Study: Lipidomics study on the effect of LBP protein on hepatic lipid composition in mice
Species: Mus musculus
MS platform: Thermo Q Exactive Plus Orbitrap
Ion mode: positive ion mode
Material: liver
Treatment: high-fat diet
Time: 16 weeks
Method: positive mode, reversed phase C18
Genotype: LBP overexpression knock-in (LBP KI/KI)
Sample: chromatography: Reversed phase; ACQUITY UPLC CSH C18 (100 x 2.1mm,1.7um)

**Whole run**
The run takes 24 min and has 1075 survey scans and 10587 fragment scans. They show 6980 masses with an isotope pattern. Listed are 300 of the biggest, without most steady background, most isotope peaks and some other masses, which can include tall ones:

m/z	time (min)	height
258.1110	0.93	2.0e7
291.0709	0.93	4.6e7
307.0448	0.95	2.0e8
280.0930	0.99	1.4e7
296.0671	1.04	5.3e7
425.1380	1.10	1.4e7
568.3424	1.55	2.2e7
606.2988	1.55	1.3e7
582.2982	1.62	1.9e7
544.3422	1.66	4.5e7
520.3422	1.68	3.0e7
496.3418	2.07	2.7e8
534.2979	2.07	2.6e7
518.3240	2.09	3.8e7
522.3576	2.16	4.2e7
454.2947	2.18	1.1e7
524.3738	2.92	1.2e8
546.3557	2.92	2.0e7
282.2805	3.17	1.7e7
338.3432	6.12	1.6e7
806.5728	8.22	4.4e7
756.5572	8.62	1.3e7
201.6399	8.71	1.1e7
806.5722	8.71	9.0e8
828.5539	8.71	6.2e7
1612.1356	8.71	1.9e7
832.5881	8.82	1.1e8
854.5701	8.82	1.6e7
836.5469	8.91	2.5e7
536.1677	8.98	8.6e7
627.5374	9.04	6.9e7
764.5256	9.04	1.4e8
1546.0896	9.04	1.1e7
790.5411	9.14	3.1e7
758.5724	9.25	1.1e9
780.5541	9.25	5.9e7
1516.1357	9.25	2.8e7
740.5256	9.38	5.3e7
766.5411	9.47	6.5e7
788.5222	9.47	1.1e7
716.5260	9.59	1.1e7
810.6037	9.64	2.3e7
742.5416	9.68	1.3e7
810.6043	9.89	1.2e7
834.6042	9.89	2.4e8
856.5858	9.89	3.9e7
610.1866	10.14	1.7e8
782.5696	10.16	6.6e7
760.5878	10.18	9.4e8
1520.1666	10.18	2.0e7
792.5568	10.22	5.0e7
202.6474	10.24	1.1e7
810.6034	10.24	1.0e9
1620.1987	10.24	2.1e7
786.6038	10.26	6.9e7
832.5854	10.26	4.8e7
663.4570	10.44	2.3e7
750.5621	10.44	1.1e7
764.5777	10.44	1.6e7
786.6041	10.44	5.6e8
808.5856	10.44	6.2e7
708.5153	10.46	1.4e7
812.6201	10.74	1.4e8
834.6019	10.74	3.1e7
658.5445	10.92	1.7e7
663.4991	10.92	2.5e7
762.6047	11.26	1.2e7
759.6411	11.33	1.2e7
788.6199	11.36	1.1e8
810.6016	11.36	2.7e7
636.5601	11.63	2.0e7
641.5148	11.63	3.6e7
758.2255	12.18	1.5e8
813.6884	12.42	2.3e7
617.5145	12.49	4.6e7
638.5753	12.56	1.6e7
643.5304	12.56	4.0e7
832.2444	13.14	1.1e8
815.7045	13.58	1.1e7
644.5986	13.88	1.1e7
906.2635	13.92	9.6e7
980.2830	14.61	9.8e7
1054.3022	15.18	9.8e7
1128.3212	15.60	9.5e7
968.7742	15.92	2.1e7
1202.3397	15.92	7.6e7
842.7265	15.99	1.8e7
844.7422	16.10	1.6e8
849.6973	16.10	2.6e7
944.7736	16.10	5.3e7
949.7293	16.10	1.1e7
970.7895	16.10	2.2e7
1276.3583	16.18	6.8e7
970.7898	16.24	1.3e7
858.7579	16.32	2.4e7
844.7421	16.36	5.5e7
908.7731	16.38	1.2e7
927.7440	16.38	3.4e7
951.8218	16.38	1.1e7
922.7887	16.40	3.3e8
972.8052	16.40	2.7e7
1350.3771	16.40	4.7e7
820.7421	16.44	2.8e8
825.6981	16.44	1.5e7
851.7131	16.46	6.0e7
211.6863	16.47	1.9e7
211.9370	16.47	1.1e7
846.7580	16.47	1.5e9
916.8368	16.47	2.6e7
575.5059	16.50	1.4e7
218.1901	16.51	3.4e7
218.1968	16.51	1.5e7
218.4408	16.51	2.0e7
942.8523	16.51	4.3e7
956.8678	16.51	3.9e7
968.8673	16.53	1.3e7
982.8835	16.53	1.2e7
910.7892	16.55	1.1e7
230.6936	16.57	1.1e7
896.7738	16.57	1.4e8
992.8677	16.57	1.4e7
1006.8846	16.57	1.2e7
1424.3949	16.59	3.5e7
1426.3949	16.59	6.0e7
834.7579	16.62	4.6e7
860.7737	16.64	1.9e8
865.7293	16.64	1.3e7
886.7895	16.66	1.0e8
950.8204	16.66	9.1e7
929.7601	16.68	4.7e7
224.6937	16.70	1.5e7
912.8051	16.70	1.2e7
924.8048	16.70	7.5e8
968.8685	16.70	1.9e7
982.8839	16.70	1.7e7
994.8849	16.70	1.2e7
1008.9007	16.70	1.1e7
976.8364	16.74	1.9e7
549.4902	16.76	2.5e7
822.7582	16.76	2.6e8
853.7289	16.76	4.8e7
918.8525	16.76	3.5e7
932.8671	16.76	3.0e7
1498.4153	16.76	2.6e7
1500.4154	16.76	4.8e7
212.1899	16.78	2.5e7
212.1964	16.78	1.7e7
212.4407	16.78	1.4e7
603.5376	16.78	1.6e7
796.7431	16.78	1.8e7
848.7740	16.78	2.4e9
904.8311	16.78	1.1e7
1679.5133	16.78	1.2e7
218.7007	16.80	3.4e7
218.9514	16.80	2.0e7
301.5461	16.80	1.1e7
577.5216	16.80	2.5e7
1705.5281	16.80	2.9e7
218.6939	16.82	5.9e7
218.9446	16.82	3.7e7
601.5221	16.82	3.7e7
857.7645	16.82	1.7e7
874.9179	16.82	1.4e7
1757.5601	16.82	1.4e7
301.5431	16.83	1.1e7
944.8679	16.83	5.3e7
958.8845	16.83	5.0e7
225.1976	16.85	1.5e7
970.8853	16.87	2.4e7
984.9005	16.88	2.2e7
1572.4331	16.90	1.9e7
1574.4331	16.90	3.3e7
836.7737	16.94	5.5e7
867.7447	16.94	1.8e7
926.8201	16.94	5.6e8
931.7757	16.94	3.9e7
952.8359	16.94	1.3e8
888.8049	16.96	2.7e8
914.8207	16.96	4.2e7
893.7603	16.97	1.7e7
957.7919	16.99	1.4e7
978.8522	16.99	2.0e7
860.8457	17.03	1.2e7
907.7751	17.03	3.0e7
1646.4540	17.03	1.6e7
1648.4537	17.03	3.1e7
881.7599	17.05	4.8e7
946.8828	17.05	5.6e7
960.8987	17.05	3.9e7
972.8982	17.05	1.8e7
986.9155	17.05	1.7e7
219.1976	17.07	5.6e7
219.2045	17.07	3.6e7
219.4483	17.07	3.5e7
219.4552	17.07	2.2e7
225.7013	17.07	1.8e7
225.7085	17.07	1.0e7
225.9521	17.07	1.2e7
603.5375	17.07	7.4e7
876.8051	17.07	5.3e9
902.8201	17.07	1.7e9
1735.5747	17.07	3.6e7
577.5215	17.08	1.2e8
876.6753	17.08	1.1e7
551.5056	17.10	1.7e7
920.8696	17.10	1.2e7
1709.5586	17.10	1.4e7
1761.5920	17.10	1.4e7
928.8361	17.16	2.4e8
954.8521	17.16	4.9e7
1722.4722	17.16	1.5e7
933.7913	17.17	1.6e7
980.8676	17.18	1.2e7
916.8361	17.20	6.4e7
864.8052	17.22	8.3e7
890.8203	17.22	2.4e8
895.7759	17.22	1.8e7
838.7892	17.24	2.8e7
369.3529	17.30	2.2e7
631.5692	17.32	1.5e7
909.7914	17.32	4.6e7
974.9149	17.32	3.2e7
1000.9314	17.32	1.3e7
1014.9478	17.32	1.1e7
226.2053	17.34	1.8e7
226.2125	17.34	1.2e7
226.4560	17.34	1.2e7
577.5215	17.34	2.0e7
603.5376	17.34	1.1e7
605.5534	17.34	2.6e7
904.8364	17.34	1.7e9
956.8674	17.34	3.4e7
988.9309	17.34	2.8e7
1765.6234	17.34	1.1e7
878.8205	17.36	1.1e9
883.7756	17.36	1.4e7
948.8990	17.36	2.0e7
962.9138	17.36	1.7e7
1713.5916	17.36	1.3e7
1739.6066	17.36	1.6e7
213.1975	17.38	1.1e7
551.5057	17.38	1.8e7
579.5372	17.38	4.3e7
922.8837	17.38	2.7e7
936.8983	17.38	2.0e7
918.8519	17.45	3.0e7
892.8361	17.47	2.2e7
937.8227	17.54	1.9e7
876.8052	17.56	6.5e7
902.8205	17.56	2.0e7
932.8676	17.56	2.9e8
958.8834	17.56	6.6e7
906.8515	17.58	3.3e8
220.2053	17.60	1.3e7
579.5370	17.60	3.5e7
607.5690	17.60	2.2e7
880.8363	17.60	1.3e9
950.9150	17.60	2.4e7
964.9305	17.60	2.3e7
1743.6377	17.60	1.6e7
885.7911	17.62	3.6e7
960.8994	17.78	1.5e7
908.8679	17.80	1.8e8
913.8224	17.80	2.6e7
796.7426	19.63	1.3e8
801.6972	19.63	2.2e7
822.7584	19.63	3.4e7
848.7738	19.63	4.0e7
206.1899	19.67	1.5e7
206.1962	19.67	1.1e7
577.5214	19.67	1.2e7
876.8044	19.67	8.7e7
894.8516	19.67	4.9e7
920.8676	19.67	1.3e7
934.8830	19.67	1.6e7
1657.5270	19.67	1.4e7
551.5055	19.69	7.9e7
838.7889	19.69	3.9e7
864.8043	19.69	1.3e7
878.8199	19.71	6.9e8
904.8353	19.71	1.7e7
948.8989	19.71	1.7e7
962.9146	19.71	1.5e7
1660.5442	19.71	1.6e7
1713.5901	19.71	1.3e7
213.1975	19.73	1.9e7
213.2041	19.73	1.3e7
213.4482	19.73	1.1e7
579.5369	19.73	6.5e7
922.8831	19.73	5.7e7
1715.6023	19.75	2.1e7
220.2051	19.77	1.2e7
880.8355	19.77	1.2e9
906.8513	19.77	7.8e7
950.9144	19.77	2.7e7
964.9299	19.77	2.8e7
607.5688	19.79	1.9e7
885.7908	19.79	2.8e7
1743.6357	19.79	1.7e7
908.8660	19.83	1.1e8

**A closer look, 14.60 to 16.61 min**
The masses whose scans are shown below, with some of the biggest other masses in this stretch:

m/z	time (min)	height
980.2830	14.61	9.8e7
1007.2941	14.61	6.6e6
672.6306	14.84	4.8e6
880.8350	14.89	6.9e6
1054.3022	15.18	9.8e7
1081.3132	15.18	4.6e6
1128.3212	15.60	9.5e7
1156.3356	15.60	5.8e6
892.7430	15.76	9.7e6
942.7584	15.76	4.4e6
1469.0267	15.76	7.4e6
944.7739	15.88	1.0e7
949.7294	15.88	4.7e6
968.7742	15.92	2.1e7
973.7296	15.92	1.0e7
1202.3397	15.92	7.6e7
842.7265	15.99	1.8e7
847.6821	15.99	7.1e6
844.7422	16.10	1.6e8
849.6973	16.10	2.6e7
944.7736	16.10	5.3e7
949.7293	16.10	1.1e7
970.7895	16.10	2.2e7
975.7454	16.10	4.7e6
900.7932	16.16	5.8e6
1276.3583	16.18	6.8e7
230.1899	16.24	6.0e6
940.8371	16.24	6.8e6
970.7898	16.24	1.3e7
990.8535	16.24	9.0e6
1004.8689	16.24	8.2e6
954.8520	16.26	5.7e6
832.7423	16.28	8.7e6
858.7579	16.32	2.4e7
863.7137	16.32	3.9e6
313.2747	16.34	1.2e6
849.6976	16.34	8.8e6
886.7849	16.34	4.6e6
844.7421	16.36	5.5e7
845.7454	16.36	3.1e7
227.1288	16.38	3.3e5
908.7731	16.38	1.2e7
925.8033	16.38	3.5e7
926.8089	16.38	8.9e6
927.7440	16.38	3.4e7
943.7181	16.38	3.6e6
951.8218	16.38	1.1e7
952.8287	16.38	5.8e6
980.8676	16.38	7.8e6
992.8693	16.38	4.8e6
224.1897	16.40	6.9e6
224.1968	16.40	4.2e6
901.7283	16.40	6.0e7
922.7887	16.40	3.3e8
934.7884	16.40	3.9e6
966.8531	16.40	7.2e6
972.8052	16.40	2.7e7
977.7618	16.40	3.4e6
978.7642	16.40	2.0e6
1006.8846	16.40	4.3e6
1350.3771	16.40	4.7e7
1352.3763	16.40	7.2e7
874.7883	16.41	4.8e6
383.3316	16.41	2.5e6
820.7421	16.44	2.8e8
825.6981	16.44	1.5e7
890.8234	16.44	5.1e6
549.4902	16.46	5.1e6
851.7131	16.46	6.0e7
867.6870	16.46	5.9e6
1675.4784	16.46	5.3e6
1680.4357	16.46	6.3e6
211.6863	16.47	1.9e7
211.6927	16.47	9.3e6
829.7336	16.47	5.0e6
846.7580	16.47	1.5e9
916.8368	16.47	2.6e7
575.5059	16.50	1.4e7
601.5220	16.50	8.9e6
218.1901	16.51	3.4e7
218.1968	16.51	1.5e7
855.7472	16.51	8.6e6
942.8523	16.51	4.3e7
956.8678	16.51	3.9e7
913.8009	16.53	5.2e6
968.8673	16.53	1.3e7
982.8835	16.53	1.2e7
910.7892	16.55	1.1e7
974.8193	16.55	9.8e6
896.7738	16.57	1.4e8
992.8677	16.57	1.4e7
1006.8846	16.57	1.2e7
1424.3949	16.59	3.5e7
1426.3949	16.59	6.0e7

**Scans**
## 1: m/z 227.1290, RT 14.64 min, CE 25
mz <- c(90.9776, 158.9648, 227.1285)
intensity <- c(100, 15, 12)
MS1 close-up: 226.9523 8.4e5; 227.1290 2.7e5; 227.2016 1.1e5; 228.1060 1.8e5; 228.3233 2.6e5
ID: Tentative composition C12H19O4+. May be an in-source fragment. Much of the strong signal is not assigned to this ion. The spectrum may be mixed.

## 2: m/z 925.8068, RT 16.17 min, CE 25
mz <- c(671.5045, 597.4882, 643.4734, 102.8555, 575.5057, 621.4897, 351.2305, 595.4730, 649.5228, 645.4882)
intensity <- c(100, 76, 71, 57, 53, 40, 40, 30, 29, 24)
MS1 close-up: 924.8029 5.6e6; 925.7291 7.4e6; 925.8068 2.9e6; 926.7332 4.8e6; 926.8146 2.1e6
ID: Tentative composition C59H106NO6+. What was isolated is the M+1 isotope of that ion. The spectrum may be mixed.

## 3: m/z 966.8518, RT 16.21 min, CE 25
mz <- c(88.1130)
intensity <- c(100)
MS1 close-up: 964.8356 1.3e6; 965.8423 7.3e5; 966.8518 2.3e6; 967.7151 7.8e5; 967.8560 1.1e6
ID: Tentative composition C62H112NO6+.

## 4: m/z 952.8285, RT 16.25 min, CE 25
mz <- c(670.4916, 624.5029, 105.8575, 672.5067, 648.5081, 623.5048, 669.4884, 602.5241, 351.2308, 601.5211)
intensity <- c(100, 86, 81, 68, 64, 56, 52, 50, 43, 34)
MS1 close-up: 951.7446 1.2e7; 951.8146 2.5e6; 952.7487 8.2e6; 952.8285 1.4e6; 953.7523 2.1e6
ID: Tentative composition C61H108NO6+. What was isolated is the M+2 isotope of that ion. The spectrum may be mixed.

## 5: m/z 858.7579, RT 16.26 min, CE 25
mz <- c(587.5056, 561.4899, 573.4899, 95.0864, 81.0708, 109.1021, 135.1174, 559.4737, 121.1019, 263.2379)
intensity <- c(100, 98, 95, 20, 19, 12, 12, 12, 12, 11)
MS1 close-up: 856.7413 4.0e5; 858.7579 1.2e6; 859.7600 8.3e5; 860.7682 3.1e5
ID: Lipid: TG 51:4 (C54H96O6, [M+NH4]+).
Fragment ions:
- 81.0708 C6H9+
- 95.0864 C7H11+
- 109.1021 C8H13+
- 121.1019 C9H13+
- 135.1174 C10H15+

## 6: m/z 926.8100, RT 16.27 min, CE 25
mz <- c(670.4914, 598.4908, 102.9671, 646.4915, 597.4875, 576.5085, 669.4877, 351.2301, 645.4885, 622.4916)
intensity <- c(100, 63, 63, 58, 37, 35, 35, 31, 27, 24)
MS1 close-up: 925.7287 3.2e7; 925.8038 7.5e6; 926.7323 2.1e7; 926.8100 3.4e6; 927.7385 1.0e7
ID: Tentative composition C59H106NO6+. What was isolated is the M+2 isotope of that ion. The spectrum may be mixed.

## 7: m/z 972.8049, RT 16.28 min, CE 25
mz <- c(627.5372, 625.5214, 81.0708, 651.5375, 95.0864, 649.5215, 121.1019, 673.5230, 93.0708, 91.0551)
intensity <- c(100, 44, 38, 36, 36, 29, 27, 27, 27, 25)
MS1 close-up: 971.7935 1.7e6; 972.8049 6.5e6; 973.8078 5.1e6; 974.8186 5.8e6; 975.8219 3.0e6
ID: Level 3: TG 60:10 | C63H102O6 | [M+NH4]+. Sum composition; the individual chains are not resolved.
Fragment ions:
- 81.0708 C6H9+
- 91.0551 C7H7+
- 93.0708 C7H9+
- 95.0864 C7H11+
- 121.1019 C9H13+
- 627.5372 C41H71O4+
- 651.5375 C43H71O4+
- 673.5230 C45H69O4+

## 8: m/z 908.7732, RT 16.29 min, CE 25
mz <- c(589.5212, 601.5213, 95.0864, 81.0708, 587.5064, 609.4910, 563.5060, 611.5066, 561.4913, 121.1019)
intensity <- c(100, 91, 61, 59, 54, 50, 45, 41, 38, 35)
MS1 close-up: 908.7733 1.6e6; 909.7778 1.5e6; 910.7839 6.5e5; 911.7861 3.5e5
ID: Composition C56H103NNaO6+; not identified further. This ion alone may not settle the call.
Fragment ions:
- 81.0708 C6H9+
- 95.0864 C7H11+
- 121.1019 C9H13+
- 589.5212 C36H70NaO4+
- 601.5213 C37H70NaO4+
- 609.4910 C38H66NaO4+

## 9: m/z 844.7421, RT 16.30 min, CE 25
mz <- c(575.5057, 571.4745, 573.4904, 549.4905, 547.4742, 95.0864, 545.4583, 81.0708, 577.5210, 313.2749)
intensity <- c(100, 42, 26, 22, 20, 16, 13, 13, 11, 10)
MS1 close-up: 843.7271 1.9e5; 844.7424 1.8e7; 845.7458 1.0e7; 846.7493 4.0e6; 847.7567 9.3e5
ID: triacylglycerol; TG 50:4; C53H94O6; [M+NH4]+. Sum composition; the individual chains are not resolved.
Fragment ions:
- 81.0708 C6H9+
- 95.0864 C7H11+
- 549.4905 C35H65O4+
- 571.4745 C37H63O4+
- 573.4904 C37H65O4+
- 575.5057 C37H67O4+

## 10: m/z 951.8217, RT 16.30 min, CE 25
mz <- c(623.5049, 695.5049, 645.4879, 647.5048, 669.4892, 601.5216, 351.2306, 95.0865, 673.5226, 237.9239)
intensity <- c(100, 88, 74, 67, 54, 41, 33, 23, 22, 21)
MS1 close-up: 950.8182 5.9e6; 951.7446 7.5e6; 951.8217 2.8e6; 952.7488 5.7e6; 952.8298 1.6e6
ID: Tentative composition C61H108NO6+. What was isolated is the M+1 isotope of that ion. The spectrum may be mixed.

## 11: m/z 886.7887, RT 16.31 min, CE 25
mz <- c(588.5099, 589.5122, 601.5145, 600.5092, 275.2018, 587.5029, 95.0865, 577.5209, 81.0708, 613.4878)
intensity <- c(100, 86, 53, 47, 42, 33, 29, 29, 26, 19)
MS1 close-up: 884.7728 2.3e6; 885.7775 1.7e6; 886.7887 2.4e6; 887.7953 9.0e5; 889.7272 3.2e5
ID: Composition C56H104NO6+; not identified further.

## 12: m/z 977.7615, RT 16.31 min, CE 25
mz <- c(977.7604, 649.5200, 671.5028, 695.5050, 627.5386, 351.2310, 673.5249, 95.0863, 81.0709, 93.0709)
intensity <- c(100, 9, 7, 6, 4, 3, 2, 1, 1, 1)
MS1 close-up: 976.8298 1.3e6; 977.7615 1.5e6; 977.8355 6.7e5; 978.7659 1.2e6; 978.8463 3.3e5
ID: Elutes with scan 7, and together they fit one molecule, C63H102O6, as [M+NH4]+ there and [M+Na]+ here. That would make the ion C63H102NaO6+.
Fragment ions:
- 81.0709 C6H9+
- 93.0709 C7H9+
- 95.0863 C7H11+
- 351.2310 C22H32NaO2+
- 649.5200 C41H70NaO4+
- 695.5050 C45H68NaO4+
- 977.7604 C63H102NaO6+ precursor

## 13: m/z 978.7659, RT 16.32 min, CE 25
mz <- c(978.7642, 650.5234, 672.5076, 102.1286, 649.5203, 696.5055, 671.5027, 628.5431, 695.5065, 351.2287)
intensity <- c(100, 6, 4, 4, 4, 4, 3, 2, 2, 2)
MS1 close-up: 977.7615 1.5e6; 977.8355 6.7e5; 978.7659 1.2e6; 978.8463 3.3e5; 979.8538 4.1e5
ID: Tentative composition C63H102NaO6+. What was isolated is the M+1 isotope of that ion.

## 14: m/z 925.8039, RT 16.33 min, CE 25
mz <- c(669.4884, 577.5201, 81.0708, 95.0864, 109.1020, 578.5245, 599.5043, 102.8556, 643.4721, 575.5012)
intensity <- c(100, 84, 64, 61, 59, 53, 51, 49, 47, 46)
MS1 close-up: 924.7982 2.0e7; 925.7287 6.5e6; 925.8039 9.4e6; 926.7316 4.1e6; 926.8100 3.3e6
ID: Tentative composition C58H105N2O6+. This ion alone may not settle the call.
Fragment ions:
- 81.0708 C6H9+
- 95.0864 C7H11+
- 109.1020 C8H13+
- 577.5201 C32H69N2O6+
- 599.5043 C34H67N2O6+
- 643.4721 C38H63N2O6+

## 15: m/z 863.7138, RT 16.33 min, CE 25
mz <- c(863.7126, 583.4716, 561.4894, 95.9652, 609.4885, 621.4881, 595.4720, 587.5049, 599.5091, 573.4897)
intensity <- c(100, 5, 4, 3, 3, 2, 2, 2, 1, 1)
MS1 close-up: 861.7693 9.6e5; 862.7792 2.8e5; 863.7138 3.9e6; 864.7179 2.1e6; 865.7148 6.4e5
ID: Elutes with scan 5, and together they fit one molecule, C54H96O6, as [M+NH4]+ there and [M+Na]+ here. That would make the ion C54H96NaO6+.
Fragment ions:
- 561.4894 C34H66NaO4+
- 573.4897 C35H66NaO4+
- 587.5049 C36H68NaO4+
- 599.5091 C39H67O4+
- 609.4885 C38H66NaO4+
- 621.4881 C39H66NaO4+
- 863.7126 C54H96NaO6+ precursor

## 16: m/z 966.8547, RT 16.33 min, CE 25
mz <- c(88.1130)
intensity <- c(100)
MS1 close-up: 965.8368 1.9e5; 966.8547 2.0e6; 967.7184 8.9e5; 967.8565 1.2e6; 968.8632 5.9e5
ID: Tentative composition C62H112NO6+.

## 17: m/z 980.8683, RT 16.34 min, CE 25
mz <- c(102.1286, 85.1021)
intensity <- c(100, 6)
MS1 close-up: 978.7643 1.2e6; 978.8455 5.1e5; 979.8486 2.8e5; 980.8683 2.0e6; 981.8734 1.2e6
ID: Tentative composition C63H114NO6+.
Fragment ions:
- 85.1021 C6H13+

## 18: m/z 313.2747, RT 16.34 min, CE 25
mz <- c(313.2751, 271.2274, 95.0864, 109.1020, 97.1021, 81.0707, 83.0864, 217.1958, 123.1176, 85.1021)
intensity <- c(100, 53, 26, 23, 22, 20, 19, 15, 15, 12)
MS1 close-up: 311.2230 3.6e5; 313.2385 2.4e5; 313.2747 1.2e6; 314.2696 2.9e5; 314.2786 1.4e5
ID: Composition C19H37O3+; not identified further. May be an in-source fragment.
Fragment ions:
- 81.0707 C6H9+
- 83.0864 C6H11+
- 85.1021 C6H13+
- 95.0864 C7H11+
- 97.1021 C7H13+
- 109.1020 C8H13+
- 123.1176 C9H15+
- 313.2751 C19H37O3+ precursor

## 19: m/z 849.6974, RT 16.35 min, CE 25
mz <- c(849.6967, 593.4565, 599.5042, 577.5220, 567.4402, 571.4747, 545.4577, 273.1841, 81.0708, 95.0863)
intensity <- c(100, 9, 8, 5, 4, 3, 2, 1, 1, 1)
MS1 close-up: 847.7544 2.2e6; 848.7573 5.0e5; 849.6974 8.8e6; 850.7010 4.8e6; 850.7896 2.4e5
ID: Comes out with scan 9, and together they fit one molecule, C53H94O6, as [M+NH4]+ there and [M+Na]+ here. So this ion is probably C53H94NaO6+.
Fragment ions:
- 81.0708 C6H9+
- 95.0863 C7H11+
- 273.1841 C16H26NaO2+
- 545.4577 C33H62NaO4+
- 593.4565 C37H62NaO4+
- 599.5042 C37H68NaO4+
- 849.6967 C53H94NaO6+ precursor

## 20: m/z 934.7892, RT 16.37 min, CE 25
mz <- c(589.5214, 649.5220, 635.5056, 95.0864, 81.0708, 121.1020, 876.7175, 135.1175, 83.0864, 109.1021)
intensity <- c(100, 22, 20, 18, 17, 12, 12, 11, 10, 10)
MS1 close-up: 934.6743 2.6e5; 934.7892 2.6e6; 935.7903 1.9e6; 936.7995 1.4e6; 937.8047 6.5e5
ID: [M+NH4]+ of TG 57:8, C60H100O6 (rule-based lipid annotation). Only the total of carbons and double bonds is known.
Fragment ions:
- 81.0708 C6H9+
- 83.0864 C6H11+
- 95.0864 C7H11+
- 109.1021 C8H13+
- 121.1020 C9H13+
- 135.1175 C10H15+
- 589.5214 C38H69O4+
- 649.5220 C43H69O4+
- 876.7175 C56H94NO6+

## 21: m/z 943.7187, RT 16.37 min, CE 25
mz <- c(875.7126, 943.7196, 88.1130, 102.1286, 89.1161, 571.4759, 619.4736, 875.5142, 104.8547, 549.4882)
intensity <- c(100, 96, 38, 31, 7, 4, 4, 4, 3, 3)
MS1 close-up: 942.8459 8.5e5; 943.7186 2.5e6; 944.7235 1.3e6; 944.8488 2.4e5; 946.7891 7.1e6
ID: Composition C59H100KO6+; not identified further. This ion alone may not settle the call.

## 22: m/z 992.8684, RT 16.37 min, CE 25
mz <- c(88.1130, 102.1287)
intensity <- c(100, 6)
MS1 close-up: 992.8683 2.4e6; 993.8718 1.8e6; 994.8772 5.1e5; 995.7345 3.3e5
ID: Tentative composition C64H114NO6+.

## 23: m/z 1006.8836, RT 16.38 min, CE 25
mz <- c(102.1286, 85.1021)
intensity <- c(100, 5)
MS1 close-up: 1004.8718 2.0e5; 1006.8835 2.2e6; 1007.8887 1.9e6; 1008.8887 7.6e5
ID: Tentative composition C65H116NO6+.
Fragment ions:
- 85.1021 C6H13+

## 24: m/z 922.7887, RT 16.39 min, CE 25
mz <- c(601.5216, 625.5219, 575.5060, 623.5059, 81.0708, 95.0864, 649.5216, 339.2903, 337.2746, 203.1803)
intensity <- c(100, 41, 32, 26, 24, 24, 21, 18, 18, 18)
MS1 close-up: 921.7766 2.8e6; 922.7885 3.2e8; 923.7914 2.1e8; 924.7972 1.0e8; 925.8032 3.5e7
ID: Comes out with scan 21, and together they fit one molecule, C59H100O6, as [M+K]+ there and [M+NH4]+ here. triacylglycerol; TG 56:7; C59H100O6; [M+NH4]+. Only the total of carbons and double bonds is known.
Fragment ions:
- 81.0708 C6H9+
- 95.0864 C7H11+
- 203.1803 C15H23+
- 575.5060 C37H67O4+
- 601.5216 C39H69O4+
- 623.5059 C41H67O4+
- 625.5219 C41H69O4+
- 649.5216 C43H69O4+

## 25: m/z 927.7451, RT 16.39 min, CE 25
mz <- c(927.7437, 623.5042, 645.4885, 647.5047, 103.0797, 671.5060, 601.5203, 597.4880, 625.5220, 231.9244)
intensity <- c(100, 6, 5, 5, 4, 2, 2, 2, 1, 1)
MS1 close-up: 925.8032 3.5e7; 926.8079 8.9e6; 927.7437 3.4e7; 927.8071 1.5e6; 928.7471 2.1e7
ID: Elutes with scan 24, and together they fit one molecule, C59H100O6, as [M+NH4]+ there and [M+Na]+ here. The ion is then C59H100NaO6+.
Fragment ions:
- 597.4880 C37H66NaO4+
- 601.5203 C37H70NaO4+
- 623.5042 C39H68NaO4+
- 645.4885 C41H66NaO4+
- 647.5047 C41H68NaO4+
- 671.5060 C43H68NaO4+
- 927.7437 C59H100NaO6+ precursor

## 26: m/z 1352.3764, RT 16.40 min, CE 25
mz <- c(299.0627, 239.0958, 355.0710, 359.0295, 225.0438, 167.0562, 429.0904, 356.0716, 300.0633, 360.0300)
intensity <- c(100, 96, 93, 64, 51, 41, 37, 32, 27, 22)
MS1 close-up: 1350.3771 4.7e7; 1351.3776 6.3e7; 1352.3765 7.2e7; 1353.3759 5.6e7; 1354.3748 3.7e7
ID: Likely siloxane background ion.

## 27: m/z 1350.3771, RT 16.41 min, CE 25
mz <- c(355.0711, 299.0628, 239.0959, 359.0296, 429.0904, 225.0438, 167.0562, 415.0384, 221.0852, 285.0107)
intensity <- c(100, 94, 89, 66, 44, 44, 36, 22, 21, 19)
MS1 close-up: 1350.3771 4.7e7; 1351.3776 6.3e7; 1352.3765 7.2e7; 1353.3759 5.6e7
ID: Likely siloxane background ion.

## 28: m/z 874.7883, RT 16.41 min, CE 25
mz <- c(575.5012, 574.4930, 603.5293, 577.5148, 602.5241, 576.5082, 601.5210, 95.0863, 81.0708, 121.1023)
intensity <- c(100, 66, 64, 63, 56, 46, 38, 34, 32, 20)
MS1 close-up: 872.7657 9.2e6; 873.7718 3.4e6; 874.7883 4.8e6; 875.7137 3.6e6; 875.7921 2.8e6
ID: Composition C55H104NO6+; not identified further.

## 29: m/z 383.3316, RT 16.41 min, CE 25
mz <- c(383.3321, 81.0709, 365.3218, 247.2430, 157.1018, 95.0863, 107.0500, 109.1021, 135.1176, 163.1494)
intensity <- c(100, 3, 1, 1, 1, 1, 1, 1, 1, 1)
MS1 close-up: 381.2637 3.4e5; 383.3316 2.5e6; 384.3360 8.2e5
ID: Tentatively 3,5-cholestadien-7-one, CC(C)CCCC(C)C1CCC2C3C(=O)C=C4C=CCCC4(C)C3CCC12C (C27H42O, [M+H]+). Likely class: Steroids and steroid derivatives.
Structure candidates, most likely first:
- 3,5-cholestadien-7-one, CC(C)CCCC(C)C1CCC2C3C(=O)C=C4C=CCCC4(C)C3CCC12C as [M+H]+: 0.51
- CC(C)CCCC(C)C1CCC2C3=CC=C4CC(=O)CCC4(C)C3CCC21C as [M+H]+: 0.13
- 7-Oxocholesterol, CC(C)CCCC(C)C1CCC2C3C(=O)C=C4CC(O)CCC4(C)C3CCC12C as [M+H-H2O]+: 0.04
- CC(C)CCCC(C)C1CCC2C3C(C=O)=C4C=CCCC4(C)C3CCC12C as [M+H]+: 0.04
- other: 0.28
Fragment ions:
- 81.0709 C6H9+
- 95.0863 C7H11+
- 107.0500 C7H7O+
- 109.1021 C8H13+
- 135.1176 C10H15+
- 157.1018 C12H13+
- 163.1494 C12H19+
- 247.2430 C18H31+
- 365.3218 C27H41+
- 383.3321 C27H43O+ precursor

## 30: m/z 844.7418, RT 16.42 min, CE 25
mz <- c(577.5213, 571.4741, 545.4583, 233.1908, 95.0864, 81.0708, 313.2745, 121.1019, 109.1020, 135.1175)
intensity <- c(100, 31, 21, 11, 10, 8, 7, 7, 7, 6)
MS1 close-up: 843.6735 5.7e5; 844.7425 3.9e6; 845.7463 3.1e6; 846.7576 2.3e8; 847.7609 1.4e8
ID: [M+NH4]+ of TG 50:4, C53H94O6 (rule-based lipid annotation). Sum composition; the individual chains are not resolved.
Fragment ions:
- 81.0708 C6H9+
- 95.0864 C7H11+
- 109.1020 C8H13+
- 121.1019 C9H13+
- 135.1175 C10H15+

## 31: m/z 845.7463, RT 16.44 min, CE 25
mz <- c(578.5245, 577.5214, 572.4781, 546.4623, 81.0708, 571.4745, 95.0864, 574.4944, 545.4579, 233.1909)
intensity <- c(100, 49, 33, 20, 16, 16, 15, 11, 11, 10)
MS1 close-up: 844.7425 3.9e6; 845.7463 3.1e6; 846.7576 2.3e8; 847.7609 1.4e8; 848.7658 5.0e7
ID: Composition C53H98NO6+; not identified further. What was isolated is the M+1 isotope of that ion.

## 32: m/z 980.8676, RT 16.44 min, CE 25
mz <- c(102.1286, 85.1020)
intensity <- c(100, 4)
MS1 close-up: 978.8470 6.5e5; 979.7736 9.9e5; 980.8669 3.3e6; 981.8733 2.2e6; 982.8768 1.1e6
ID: Tentative composition C63H114NO6+.

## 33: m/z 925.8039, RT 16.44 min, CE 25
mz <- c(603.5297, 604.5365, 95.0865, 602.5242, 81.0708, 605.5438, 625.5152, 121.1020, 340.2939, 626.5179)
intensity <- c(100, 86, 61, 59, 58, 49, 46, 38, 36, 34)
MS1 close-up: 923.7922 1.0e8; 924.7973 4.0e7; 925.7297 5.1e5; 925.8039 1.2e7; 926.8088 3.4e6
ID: Tentative composition C58H105N2O6+. This ion alone may not settle the call.
Fragment ions:
- 81.0708 C6H9+
- 95.0865 C7H11+
- 121.1020 C9H13+
- 604.5365 C38H70NO4+
- 605.5438 C41H69N2O+
- 626.5179 C40H68NO4+

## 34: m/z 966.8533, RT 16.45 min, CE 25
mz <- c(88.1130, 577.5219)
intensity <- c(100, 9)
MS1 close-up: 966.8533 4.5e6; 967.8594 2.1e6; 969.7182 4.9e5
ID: Tentative composition C62H112NO6+. A better scan would help confirm this.
Fragment ions:
- 577.5219 C37H69O4+

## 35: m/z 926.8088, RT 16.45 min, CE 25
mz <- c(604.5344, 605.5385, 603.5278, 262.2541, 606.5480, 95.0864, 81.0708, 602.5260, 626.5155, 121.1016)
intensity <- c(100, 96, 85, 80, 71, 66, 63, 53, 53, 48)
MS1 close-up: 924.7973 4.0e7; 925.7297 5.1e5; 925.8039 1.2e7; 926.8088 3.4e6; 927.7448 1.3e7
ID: Tentative composition C59H106NO6+. What was isolated is the M+2 isotope of that ion.

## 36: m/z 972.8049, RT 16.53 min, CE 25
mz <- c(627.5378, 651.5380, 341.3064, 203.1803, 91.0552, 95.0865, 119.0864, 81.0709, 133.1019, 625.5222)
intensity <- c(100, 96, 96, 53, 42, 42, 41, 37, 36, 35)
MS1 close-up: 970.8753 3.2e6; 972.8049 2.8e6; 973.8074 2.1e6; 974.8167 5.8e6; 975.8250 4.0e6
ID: Composition C63H106NO6+; not identified further. Likely class: Glycerolipids.
Fragment ions:
- 81.0709 C6H9+
- 91.0552 C7H7+
- 95.0865 C7H11+
- 119.0864 C9H11+
- 133.1019 C10H13+
- 203.1803 C15H23+
- 341.3064 C21H41O3+
- 625.5222 C41H69O4+
- 627.5378 C41H71O4+
- 651.5380 C43H71O4+

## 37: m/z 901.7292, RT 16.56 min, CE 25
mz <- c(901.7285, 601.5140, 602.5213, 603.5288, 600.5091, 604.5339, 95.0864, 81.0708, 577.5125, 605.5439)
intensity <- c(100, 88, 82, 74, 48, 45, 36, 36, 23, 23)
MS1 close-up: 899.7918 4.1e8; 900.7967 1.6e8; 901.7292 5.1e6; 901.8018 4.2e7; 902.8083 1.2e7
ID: C57H98NaO6+; most likely C57H98O6 as [M+Na]+. No structure assigned. The spectrum may be mixed.

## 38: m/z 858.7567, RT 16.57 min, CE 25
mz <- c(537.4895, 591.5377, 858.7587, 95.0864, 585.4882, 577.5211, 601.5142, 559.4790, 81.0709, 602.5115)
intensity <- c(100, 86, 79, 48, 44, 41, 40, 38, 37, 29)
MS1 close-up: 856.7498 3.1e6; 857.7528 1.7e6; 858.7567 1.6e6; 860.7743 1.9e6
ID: Lipid: TG 51:4 (C54H96O6, [M+NH4]+).
Fragment ions:
- 81.0709 C6H9+
- 95.0864 C7H11+
- 559.4790 C36H63O4+
- 591.5377 C38H71O4+
- 858.7587 C54H100NO6+ precursor

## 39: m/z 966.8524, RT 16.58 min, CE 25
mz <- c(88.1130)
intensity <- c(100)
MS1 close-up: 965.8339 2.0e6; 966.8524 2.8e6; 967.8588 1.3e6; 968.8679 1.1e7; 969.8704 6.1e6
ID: Tentative composition C60H113NNaO6+. This ion alone may not settle the call.
Fragment ions:
- 88.1130 C5H14N+

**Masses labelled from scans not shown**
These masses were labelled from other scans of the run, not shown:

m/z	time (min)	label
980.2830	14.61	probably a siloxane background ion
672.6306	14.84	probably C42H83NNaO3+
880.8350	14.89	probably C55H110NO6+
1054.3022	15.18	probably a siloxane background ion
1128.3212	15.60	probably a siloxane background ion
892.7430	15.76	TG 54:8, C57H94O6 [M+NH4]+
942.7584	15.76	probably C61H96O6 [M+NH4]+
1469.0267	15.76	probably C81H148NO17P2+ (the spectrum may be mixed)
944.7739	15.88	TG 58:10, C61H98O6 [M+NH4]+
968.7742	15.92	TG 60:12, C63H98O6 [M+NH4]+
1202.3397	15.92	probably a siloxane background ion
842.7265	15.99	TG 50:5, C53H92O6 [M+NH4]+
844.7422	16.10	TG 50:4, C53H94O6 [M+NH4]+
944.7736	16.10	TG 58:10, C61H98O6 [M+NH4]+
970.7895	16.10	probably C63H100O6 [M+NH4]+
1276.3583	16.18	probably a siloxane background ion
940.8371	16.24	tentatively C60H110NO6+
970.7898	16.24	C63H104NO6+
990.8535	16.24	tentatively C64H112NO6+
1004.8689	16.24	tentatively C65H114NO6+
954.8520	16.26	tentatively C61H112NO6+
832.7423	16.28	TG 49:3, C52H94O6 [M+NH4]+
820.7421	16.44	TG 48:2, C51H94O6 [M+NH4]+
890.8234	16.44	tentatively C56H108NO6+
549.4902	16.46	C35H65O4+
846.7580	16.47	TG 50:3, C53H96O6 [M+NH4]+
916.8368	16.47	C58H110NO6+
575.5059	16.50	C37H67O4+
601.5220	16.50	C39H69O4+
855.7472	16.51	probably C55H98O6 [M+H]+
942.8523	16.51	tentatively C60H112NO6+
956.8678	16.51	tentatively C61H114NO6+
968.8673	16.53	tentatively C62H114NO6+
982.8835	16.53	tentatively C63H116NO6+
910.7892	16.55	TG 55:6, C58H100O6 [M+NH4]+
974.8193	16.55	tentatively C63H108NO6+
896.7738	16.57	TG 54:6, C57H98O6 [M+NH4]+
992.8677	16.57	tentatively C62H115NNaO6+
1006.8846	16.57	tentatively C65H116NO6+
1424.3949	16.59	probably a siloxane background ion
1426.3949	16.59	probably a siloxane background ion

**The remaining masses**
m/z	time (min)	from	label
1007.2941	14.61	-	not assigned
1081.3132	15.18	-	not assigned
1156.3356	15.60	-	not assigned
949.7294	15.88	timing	probably [M+Na]+ of the molecule that gives 944.7739 (TG 58:10)
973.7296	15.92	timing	probably [M+Na]+ of the molecule that gives 968.7742 (TG 60:12)
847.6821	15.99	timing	probably [M+Na]+ of the molecule that gives 842.7265 (TG 50:5)
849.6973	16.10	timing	probably [M+Na]+ of the molecule that gives 844.7422 (TG 50:4)
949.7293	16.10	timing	probably [M+Na]+ of the molecule that gives 944.7736 (TG 58:10)
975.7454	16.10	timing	probably [M+Na]+ of the molecule that gives 970.7895 (C63H100O6)
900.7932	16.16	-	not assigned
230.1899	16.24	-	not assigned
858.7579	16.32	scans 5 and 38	TG 51:4, C54H96O6 [M+NH4]+
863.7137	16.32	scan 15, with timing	probably [M+Na]+ of the molecule that gives 858.7579 (TG 51:4)
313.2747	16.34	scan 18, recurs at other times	C19H37O3+ (perhaps background, or a peak's tail)
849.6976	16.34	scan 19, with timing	probably [M+Na]+ of the molecule that gives 844.7421 (TG 50:4)
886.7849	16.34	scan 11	probably C56H104NO6+
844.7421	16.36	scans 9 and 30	TG 50:4, C53H94O6 [M+NH4]+
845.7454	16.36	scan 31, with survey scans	probably an isotope peak of 844.7421
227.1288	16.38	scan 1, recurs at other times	tentatively C12H19O4+ (the spectrum may be mixed) (perhaps background, or a peak's tail)
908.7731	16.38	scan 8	probably C56H103NNaO6+
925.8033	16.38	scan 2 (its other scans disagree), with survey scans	probably an isotope peak of 922.7887
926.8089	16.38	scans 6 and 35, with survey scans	probably an isotope peak of 922.7887
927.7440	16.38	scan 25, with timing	probably [M+Na]+ of the molecule that gives 922.7887 (TG 56:7)
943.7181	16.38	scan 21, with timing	probably [M+K]+ of the molecule that gives 922.7887 (TG 56:7)
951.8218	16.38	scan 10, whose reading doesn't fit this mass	not assigned
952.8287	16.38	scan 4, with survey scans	probably an isotope peak of 951.8218
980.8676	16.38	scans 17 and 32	tentatively C63H114NO6+
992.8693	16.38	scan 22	tentatively C64H114NO6+
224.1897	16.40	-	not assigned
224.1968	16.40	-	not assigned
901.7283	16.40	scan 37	probably C57H98O6 [M+Na]+ (the spectrum may be mixed)
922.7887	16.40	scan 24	TG 56:7, C59H100O6 [M+NH4]+
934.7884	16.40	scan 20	TG 57:8, C60H100O6 [M+NH4]+
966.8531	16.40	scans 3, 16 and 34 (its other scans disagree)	tentatively C62H112NO6+
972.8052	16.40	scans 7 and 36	TG 60:10, C63H102O6 [M+NH4]+
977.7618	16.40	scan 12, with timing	probably [M+Na]+ of the molecule that gives 972.8052 (TG 60:10)
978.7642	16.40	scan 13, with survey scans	probably an isotope peak of 977.7618
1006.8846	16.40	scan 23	tentatively C65H116NO6+
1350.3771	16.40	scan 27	probably a siloxane background ion
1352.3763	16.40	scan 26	probably a siloxane background ion
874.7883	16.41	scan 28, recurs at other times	probably C55H104NO6+ (perhaps background, or a peak's tail)
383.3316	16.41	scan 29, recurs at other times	tentatively 3,5-cholestadien-7-one, C27H42O [M+H]+ (perhaps background, or a peak's tail)
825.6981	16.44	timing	probably [M+Na]+ of the molecule that gives 820.7421 (TG 48:2)
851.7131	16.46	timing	probably [M+Na]+ of the molecule that gives 846.7580 (TG 50:3)
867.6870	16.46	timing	probably [M+K]+ of the molecule that gives 846.7580 (TG 50:3)
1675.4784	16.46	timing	probably [2M+NH4]+ of the molecule that gives 846.7580 (TG 50:3)
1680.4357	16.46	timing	probably [2M+Na]+ of the molecule that gives 846.7580 (TG 50:3)
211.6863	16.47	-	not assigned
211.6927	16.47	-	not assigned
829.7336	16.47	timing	probably [M+H]+ of the molecule that gives 846.7580 (TG 50:3)
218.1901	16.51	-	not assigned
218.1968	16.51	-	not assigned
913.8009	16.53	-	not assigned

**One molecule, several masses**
- At 15.88 min, 2 masses probably come from one molecule, TG 58:10 (C61H98O6): 944.7739 [M+NH4]+ and 949.7294 [M+Na]+.
- At 15.92 min, 2 masses probably come from one molecule, TG 60:12 (C63H98O6): 968.7742 [M+NH4]+ and 973.7296 [M+Na]+.
- At 15.99 min, 2 masses probably come from one molecule, TG 50:5 (C53H92O6): 842.7265 [M+NH4]+ and 847.6821 [M+Na]+.
- At 16.10 min, 2 masses probably come from one molecule, TG 50:4 (C53H94O6): 844.7422 [M+NH4]+ and 849.6973 [M+Na]+.
- At 16.10 min, 2 masses probably come from one molecule, TG 58:10 (C61H98O6): 944.7736 [M+NH4]+ and 949.7293 [M+Na]+.
- At 16.10 min, 2 masses probably come from one molecule, C63H100O6: 970.7895 [M+NH4]+ and 975.7454 [M+Na]+.
- At 16.32 min, 2 masses probably come from one molecule, TG 51:4 (C54H96O6): 858.7579 [M+NH4]+ and 863.7137 [M+Na]+.
- At 16.36 min, 2 masses probably come from one molecule, TG 50:4 (C53H94O6): 844.7421 [M+NH4]+ and 849.6976 [M+Na]+.
- At 16.40 min, 3 masses probably come from one molecule, TG 56:7 (C59H100O6): 922.7887 [M+NH4]+, 927.7440 [M+Na]+ and 943.7181 [M+K]+.
- At 16.40 min, 2 masses probably come from one molecule, TG 60:10 (C63H102O6): 972.8052 [M+NH4]+ and 977.7618 [M+Na]+.
- At 16.44 min, 2 masses probably come from one molecule, TG 48:2 (C51H94O6): 820.7421 [M+NH4]+ and 825.6981 [M+Na]+.
- At 16.47 min, 6 masses probably come from one molecule, TG 50:3 (C53H96O6): 846.7580 [M+NH4]+, 829.7336 [M+H]+, 851.7131 [M+Na]+, 867.6870 [M+K]+, 1680.4357 [2M+Na]+ and 1675.4784 [2M+NH4]+.